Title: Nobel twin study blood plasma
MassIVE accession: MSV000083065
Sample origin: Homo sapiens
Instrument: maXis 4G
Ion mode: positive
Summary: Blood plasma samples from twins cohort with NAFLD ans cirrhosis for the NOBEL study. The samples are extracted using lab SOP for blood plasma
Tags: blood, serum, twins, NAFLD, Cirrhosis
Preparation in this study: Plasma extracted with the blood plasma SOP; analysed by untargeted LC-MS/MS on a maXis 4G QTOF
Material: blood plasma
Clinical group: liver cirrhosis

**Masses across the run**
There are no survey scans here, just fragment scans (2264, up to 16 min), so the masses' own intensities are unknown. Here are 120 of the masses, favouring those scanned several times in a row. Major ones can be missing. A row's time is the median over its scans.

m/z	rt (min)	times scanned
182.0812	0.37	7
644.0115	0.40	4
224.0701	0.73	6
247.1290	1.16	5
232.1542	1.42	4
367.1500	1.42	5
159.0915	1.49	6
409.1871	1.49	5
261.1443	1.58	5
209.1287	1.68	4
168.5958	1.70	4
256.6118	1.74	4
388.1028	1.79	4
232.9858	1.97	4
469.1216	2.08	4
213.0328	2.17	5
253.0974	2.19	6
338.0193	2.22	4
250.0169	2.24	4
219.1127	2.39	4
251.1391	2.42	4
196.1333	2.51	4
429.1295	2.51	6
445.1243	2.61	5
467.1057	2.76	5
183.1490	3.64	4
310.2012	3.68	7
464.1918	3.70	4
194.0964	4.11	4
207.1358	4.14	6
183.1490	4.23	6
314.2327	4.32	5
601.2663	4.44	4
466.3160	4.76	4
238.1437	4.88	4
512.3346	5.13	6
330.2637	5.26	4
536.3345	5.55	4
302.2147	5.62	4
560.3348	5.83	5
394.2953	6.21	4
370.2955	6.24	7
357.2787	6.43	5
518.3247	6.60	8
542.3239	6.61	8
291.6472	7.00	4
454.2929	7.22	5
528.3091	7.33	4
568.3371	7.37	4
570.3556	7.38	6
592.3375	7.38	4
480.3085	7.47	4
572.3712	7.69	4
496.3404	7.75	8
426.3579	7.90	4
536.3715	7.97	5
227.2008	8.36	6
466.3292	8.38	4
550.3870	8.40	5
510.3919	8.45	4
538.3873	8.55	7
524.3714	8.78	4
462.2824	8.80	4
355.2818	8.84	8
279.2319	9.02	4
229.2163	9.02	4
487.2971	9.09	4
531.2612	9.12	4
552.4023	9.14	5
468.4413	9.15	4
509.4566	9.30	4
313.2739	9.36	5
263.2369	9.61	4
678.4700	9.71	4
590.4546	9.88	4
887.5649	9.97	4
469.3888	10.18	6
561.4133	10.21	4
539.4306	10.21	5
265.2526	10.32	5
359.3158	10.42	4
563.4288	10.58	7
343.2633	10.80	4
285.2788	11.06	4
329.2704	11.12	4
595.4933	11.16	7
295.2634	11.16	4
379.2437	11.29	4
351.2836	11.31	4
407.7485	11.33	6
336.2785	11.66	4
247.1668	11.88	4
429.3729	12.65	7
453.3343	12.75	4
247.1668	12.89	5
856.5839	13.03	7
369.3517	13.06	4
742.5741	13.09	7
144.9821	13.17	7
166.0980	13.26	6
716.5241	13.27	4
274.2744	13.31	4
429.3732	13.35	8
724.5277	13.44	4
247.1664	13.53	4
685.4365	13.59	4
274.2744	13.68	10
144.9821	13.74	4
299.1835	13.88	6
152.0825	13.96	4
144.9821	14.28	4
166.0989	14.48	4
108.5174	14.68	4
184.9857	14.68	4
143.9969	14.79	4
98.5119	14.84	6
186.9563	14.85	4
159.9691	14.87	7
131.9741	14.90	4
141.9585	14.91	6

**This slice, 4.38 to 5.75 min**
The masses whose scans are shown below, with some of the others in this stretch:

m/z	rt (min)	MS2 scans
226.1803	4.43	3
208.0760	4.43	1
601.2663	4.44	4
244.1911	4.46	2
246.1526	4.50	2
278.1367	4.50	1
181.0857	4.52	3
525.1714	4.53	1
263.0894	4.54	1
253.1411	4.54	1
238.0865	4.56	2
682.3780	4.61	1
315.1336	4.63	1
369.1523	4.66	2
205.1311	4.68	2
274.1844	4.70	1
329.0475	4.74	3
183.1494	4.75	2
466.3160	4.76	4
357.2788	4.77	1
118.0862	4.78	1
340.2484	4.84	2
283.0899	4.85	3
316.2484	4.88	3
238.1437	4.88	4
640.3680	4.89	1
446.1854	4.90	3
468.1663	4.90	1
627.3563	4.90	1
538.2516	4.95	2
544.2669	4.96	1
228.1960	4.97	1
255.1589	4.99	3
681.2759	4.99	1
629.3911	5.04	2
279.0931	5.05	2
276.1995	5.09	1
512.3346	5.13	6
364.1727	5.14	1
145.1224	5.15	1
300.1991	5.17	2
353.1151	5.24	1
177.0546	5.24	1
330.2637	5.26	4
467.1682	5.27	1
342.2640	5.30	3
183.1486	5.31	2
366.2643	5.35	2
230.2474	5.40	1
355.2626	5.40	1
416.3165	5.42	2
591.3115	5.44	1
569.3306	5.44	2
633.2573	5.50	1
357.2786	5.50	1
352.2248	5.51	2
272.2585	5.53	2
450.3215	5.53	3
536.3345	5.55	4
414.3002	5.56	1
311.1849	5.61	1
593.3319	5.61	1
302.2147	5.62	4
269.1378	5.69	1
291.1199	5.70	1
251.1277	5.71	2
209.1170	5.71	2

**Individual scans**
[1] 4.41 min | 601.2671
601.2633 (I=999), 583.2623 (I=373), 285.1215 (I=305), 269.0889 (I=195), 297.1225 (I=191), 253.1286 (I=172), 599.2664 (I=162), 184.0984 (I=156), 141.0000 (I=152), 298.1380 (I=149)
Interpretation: Ion formula probably C33H37N4O7+. This scan alone may not settle the call.

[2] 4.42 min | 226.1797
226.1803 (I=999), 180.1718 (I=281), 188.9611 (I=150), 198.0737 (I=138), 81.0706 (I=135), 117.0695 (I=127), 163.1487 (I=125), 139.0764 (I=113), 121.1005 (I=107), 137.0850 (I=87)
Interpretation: Ion formula probably C13H24NO2+.

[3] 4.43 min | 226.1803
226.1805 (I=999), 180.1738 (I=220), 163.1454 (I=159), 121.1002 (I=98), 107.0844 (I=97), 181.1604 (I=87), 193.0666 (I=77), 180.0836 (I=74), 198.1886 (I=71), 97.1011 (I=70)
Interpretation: Ion formula C13H24NO2+; adduct and structure open.

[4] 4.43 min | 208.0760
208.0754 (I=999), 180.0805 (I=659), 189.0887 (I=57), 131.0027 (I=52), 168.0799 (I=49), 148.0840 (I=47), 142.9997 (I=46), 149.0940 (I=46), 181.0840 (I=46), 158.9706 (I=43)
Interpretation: C14H10NO+; most likely C14H9NO as [M+H]+. No structure assigned.
Peak assignments:
- 180.0805 C13H10N+ (loss of CO)
- 208.0754 C14H10NO+ (precursor)

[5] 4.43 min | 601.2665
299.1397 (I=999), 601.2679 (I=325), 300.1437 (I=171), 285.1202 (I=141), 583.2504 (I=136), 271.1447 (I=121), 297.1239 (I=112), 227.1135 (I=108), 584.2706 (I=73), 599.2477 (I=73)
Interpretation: Ion formula probably C33H37N4O7+. Class: Tetrapyrroles and derivatives.
Peak assignments:
- 227.1135 C9H15N4O3+
- 271.1447 C16H19N2O2+
- 285.1202 C13H19NO6+•
- 297.1239 C17H17N2O3+
- 299.1397 C17H19N2O3+
- 601.2679 C33H37N4O7+ (precursor)
Structure candidates for C33H36N4O7 [M+H]+, most likely first:
- C=CC1=C(C)C(=Cc2[nH]c(CC3=C(CCC(=O)O)C4(C)OC5(C=C4N3)NC(=O)C(C)=C5C=C)c(CCC(=O)O)c2C)NC1=O, p=0.06
- C=CC1=C(C)C(=O)NC1=Cc1[nH]c(CC2=C(CCC(=O)O)C3(C)OC4(C=C3N2)NC(=O)C(C=C)=C4C)c(CCC(=O)O)c1C, p=0.06
- C=CC1=C(C)C(=Cc2[nH]c(Cc3[nH]c(C=C4NC(=O)C(C)=C4C=C)c(C)c3CCC(=O)O)c(CCC(=O)O)c2C)N(O)C1=O, p=0.05
- C=CC1=C(C)C(=Cc2[nH]c(Cc3[nH]c(C=C4NC(=O)C(C)=C4C=C)c(C)c3CCC(=O)O)c(CCC(=O)O)c2C)[NH+]([O-])C1=O, p=0.04
- other, p=0.79

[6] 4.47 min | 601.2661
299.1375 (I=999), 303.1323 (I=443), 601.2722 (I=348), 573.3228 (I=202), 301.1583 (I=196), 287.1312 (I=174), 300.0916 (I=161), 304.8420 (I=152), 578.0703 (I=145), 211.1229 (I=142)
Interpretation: Ion formula probably C33H37N4O7+.
Peak assignments:
- 211.1229 C14H15N2+
- 287.1312 C20H17NO+•
- 299.1375 C17H19N2O3+
- 301.1583 C22H21O+
- 303.1323 C16H19N2O4+

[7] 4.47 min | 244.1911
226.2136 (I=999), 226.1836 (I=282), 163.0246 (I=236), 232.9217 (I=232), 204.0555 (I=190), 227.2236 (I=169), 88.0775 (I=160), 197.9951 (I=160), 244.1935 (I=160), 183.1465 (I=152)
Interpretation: Ion formula C13H26NO3+; adduct and structure open. This scan alone may not settle the call. Much of the strong signal is not assigned to this ion.

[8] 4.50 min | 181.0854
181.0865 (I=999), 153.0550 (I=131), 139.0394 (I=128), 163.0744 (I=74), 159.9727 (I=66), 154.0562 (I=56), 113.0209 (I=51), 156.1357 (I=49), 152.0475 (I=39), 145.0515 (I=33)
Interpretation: Ion formula probably C10H13O3+.

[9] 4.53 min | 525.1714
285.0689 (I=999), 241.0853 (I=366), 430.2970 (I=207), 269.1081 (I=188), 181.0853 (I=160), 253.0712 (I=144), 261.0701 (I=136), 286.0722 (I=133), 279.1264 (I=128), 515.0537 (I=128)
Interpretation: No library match. Formula: undetermined.

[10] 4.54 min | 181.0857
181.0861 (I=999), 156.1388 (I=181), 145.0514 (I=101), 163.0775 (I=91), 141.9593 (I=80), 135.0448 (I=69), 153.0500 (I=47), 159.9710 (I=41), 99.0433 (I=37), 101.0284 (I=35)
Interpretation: C10H13O3+; most likely C10H12O3 as [M+H]+. No structure assigned.

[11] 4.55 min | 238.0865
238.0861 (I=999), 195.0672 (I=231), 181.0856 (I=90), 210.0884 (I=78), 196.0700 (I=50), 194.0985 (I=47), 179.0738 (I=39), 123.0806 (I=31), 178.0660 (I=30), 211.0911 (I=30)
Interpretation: Ion formula probably C15H12NO2+.

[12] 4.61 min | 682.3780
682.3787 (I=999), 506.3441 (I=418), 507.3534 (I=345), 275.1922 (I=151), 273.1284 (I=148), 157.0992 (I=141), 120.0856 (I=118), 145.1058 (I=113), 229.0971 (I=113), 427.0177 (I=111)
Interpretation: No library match. Formula: undetermined. Neutral losses: C6H8O6 to 506.3441.

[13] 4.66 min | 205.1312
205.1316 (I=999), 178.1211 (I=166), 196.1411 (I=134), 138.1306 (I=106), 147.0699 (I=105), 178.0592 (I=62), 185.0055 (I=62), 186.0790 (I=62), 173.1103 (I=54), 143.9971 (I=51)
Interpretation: Ion formula C10H18N2NaO+; adduct and structure open. This scan alone may not settle the call.

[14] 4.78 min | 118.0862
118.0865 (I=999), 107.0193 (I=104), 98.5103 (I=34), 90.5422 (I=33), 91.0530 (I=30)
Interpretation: Ion formula probably C5H12NO2+. This scan alone may not settle the call.

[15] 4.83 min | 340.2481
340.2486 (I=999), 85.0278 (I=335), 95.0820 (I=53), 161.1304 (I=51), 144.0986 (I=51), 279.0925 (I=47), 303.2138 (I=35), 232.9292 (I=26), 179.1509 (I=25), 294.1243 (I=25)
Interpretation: Ion formula C19H34NO4+; adduct and structure open. Class: Fatty Acyls.
Peak assignments:
- 85.0278 C4H5O2+
- 340.2486 C19H34NO4+ (precursor)

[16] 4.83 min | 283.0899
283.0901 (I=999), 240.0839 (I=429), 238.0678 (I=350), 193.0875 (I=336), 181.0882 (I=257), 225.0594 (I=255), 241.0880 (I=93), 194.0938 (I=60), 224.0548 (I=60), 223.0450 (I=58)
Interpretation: C16H15N2OS+; most likely C16H14N2OS as [M+H]+. No structure assigned. Class: Benzazepines.
Peak assignments:
- 181.0882 C13H11N+•
- 193.0875 C14H11N+•
- 223.0450 C14H9NS+•
- 225.0594 C14H11NS+•
- 238.0678 C15H12NS+ (loss of CH3NO)
- 240.0839 C15H14NS+ (loss of HNCO)
- 283.0901 C16H15N2OS+ (precursor)
Structure candidates for C16H14N2OS [M+H]+, most likely first:
- 2-methylsulfanylbenzo[b][1]benzazepine-11-carboxamide, CSc1ccc2c(c1)N(C(N)=O)c1ccccc1C=C2, p=0.46
- 5-methylsulfanylbenzo[b][1]benzazepine-11-carboxamide, CSC1=Cc2ccccc2N(C(N)=O)c2ccccc21, p=0.12
- other, p=0.42

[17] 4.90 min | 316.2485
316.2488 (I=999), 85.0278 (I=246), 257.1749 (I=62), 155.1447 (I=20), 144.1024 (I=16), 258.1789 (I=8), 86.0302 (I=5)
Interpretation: CAR 10:0, C17H33NO4, [M+H]+; acylcarnitine by its class-specific fragments. Branching and the place of the chain on the backbone are not determined.
Peak assignments:
- 85.0278 C4H5O2+
- 144.1024 C7H14NO2+
- 257.1749 C14H25O4+ (loss of C3H9N)
- 316.2488 C17H34NO4+ (precursor)

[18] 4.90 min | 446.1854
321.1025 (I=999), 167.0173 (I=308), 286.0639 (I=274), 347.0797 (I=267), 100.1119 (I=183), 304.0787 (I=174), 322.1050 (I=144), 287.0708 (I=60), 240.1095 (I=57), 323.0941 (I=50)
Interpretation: C21H28N5O4S+; most likely C21H27N5O4S as [M+H]+. No structure assigned. Class: Benzene and substituted derivatives.
Peak assignments:
- 100.1119 C6H14N+
- 240.1095 C9H14N5O3+
- 286.0639 C14H12N3O2S+
- 304.0787 C19H14NOS+
- 321.1025 C16H19NO4S+•
- 347.0797 C15H15N4O4S+ (loss of C6H13N)

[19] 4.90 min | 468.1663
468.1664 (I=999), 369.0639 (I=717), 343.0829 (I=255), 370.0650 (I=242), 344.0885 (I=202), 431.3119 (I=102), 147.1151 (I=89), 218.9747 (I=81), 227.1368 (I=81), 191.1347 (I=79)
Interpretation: Elutes with scan 18, and together they fit one molecule, C21H27N5O4S, as [M+H]+ there and [M+Na]+ here. So this ion is probably C21H27N5NaO4S+.

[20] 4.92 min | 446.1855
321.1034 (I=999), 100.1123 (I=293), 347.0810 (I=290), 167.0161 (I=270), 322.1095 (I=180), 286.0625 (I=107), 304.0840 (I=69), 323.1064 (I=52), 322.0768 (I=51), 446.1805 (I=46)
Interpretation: C21H28N5O4S+; most likely C21H27N5O4S as [M+H]+. No structure assigned. Class: Benzene and substituted derivatives.
Peak assignments:
- 100.1123 C6H14N+
- 167.0161 C8H7O2S+
- 321.1034 C16H19NO4S+•
- 347.0810 C15H15N4O4S+ (loss of C6H13N)
- 446.1805 C21H28N5O4S+ (precursor)
Structure candidates for C21H27N5O4S [M+H]+, most likely first:
- Cc1cncc(C(=O)NCCc2ccc(S(=O)(=O)NC(=O)NC3CCCCC3)cc2)n1, p=0.16
- other, p=0.84

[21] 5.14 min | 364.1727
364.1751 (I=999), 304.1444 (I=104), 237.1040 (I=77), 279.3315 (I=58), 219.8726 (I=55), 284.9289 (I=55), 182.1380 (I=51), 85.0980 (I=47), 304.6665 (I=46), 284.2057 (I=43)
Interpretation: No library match. Formula: undetermined. Neutral losses: HPO3 to 284.2057.

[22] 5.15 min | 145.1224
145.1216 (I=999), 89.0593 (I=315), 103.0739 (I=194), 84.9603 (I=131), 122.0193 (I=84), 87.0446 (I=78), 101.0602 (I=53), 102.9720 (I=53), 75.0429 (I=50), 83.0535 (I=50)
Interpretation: Ion formula C8H17O2+; adduct and structure open. This scan alone may not settle the call.

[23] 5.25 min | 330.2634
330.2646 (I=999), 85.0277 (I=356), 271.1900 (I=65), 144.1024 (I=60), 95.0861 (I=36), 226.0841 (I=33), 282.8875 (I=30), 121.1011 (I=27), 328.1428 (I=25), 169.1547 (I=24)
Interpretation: CAR 11:0, C18H35NO4, [M+H]+; acylcarnitine by its class-specific fragments. The spectrum gives chain length, not branching or attachment site.
Peak assignments:
- 85.0277 C4H5O2+
- 95.0861 C7H11+
- 121.1011 C9H13+
- 144.1024 C7H14NO2+
- 271.1900 C15H27O4+ (loss of C3H9N)
- 330.2646 C18H36NO4+ (precursor)

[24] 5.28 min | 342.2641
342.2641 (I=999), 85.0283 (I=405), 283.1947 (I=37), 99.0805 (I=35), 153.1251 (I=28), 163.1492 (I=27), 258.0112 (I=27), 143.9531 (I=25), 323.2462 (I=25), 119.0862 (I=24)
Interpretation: Ion formula C19H36NO4+; adduct and structure open. Class: Fatty Acyls.
Peak assignments:
- 85.0283 C4H5O2+
- 99.0805 C6H11O+
- 119.0862 C9H11+
- 342.2641 C19H36NO4+ (precursor)

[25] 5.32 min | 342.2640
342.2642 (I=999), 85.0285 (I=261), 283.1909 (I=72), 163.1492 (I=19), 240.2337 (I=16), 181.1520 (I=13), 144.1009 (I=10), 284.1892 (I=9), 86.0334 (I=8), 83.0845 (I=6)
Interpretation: Level 3: CAR 12:1 | C19H35NO4 | [M+H]+. The chain is known only by its carbons and double bonds.
Peak assignments:
- 85.0285 C4H5O2+
- 283.1909 C16H27O4+ (loss of C3H9N)
- 342.2642 C19H36NO4+ (precursor)

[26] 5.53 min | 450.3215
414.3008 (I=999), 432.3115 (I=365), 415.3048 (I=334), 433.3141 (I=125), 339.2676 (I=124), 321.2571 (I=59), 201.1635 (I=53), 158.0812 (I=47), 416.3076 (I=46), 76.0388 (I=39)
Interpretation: Level 2: Glycoursodeoxycholic acid | C26H43NO5 | [M+H]+ | O=C(O)CNC(=O)CCC(C)C1CCC2C3C(O)CC4CC(O)CCC4(C)C3CCC12C.
Peak assignments:
- 158.0812 C7H12NO3+ (piece *C(C)CCC(=O)NCC(=O)O)
- 201.1635 C15H21+
- 321.2571 C24H33+
- 339.2676 C24H35O+
- 414.3008 C26H40NO3+ (loss of 2 H2O)
- 432.3115 C26H42NO4+ (loss of H2O)

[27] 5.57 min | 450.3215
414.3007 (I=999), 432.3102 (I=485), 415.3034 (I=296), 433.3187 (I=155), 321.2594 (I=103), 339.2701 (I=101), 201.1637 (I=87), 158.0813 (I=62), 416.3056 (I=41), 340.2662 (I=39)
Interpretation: Glycoursodeoxycholic acid, C26H43NO5, [M+H]+, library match (level 2). SMILES CC(CCC(=O)NCC(=O)O)C1CCC2C3C(O)CC4CC(O)CCC4(C)C3CCC12C. Class: Steroids and steroid derivatives.
Peak assignments:
- 158.0813 C7H12NO3+ (piece *C(C)CCC(=O)NCC(=O)O)
- 201.1637 C15H21+
- 414.3007 C26H40NO3+ (loss of 2 H2O)
- 432.3102 C26H42NO4+ (loss of H2O)
- 433.3187 C26H43NO4+•

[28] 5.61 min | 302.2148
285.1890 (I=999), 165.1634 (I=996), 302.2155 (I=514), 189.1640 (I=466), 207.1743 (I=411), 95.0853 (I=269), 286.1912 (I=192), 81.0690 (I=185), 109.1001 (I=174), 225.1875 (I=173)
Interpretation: Ion formula C16H32NO2S+; adduct and structure open. Class: Fatty Acyls.
Peak assignments:
- 81.0690 C6H9+
- 95.0853 C7H11+
- 109.1001 C8H13+
- 165.1634 C12H21+
- 189.1640 C14H21+
- 207.1743 C14H23O+
- 285.1890 C16H29O2S+ (loss of NH3)
- 302.2155 C16H32NO2S+ (precursor)

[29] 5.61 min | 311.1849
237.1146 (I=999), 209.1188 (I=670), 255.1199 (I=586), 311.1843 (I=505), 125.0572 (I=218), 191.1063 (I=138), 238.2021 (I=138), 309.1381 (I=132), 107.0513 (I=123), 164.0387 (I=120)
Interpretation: Ion formula probably C17H27O5+. This scan alone may not settle the call. Much of the strong signal is not assigned to this ion.

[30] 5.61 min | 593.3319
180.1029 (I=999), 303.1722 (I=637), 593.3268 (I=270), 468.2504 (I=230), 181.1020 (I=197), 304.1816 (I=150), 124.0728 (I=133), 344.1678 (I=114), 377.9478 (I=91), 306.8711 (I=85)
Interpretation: C33H45N4O6+; most likely C33H44N4O6 as [M+H]+. No structure assigned.

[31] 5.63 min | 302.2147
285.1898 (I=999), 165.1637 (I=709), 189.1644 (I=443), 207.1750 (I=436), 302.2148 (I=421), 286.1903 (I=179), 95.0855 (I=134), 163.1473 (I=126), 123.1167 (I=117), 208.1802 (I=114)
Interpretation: Ion formula C16H32NO2S+; adduct and structure open. Class: Fatty Acyls.
Peak assignments:
- 95.0855 C7H11+
- 123.1167 C9H15+
- 163.1473 C12H19+
- 165.1637 C12H21+
- 189.1644 C14H21+
- 207.1750 C14H23O+
- 302.2148 C16H32NO2S+ (precursor)

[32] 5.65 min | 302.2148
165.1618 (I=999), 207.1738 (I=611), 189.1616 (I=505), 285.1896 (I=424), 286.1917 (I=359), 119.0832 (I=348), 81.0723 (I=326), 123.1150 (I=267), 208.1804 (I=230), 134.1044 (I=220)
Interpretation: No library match. Formula: undetermined.

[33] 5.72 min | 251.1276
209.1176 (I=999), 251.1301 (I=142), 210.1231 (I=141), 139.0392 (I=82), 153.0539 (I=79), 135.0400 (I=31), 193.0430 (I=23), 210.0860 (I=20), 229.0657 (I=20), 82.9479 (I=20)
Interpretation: C14H19O4+; most likely C14H18O4 as [M+H]+. No structure assigned. This scan alone may not settle the call.
Peak assignments:
- 139.0392 C7H7O3+
- 153.0539 C8H9O3+ (loss of C6H10O)
- 209.1176 C12H17O3+ (loss of C2H2O)
- 251.1301 C14H19O4+ (precursor)

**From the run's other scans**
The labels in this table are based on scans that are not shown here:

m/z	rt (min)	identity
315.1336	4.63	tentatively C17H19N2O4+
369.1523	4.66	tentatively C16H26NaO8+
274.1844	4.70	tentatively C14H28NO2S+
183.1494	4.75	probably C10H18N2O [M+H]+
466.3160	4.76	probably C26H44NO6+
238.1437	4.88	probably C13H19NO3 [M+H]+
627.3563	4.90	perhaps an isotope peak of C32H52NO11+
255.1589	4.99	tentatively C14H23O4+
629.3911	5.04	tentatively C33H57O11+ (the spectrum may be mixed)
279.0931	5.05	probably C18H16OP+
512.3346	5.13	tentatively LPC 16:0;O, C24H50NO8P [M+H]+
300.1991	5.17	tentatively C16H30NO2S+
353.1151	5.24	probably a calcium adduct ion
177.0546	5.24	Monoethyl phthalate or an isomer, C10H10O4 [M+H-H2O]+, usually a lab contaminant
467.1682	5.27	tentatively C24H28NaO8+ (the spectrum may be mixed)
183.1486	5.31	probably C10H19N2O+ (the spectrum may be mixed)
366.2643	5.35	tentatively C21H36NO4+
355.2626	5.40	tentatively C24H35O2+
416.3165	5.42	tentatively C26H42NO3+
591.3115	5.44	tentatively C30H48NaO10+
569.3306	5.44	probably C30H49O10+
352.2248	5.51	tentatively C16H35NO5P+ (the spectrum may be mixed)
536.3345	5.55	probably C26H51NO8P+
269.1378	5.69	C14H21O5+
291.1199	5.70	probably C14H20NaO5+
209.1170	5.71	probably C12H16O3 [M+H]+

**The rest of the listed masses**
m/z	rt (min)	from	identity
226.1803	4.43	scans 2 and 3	tentatively C13H24NO2+
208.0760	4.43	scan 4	probably C14H9NO [M+H]+
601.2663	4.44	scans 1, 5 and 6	tentatively C33H37N4O7+
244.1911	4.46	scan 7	probably C13H26NO3+ (the spectrum may be mixed)
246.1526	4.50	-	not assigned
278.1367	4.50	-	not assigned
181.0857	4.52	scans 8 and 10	probably C10H12O3 [M+H]+
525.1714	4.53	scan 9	not assigned
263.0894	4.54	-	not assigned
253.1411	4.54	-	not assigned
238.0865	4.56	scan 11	tentatively C15H12NO2+
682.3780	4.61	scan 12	not assigned
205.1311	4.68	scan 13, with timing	probably [M+Na]+ of the molecule that gives 183.1494 (C10H18N2O)
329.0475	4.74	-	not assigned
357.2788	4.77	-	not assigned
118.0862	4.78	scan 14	tentatively C5H12NO2+
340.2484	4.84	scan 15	C19H34NO4+
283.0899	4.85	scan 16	probably C16H14N2OS [M+H]+
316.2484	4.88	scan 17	CAR 10:0, C17H33NO4 [M+H]+
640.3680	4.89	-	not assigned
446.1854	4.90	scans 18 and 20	probably C21H27N5O4S [M+H]+
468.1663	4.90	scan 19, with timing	probably [M+Na]+ of the molecule that gives 446.1854 (C21H27N5O4S)
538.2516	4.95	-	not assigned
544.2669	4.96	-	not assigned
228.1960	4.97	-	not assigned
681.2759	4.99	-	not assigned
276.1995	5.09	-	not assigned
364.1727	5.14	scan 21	not assigned
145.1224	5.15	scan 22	probably C8H17O2+
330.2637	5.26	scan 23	CAR 11:0, C18H35NO4 [M+H]+
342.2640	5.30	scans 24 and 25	CAR 12:1, C19H35NO4 [M+H]+
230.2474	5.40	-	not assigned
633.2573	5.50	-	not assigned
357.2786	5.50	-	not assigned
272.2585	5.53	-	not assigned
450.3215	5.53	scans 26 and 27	putatively Glycoursodeoxycholic acid, C26H43NO5 [M+H]+
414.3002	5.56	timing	probably [M+H-2H2O]+ of the molecule that gives 450.3215 (putatively Glycoursodeoxycholic acid)
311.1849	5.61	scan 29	tentatively C17H27O5+ (the spectrum may be mixed)
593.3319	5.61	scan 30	probably C33H44N4O6 [M+H]+
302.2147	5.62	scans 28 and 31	C16H32NO2S+
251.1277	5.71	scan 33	probably C14H18O4 [M+H]+

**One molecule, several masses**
- At 4.75 min, 2 masses probably come from one molecule, C10H18N2O: 183.1494 [M+H]+ and 205.1311 [M+Na]+.
- At 4.90 min, 2 masses probably come from one molecule, C21H27N5O4S: 446.1854 [M+H]+ and 468.1663 [M+Na]+.
- At 5.53 min, 2 masses probably come from one molecule, putatively Glycoursodeoxycholic acid (C26H43NO5): 450.3215 [M+H]+ and 414.3002 [M+H-2H2O]+.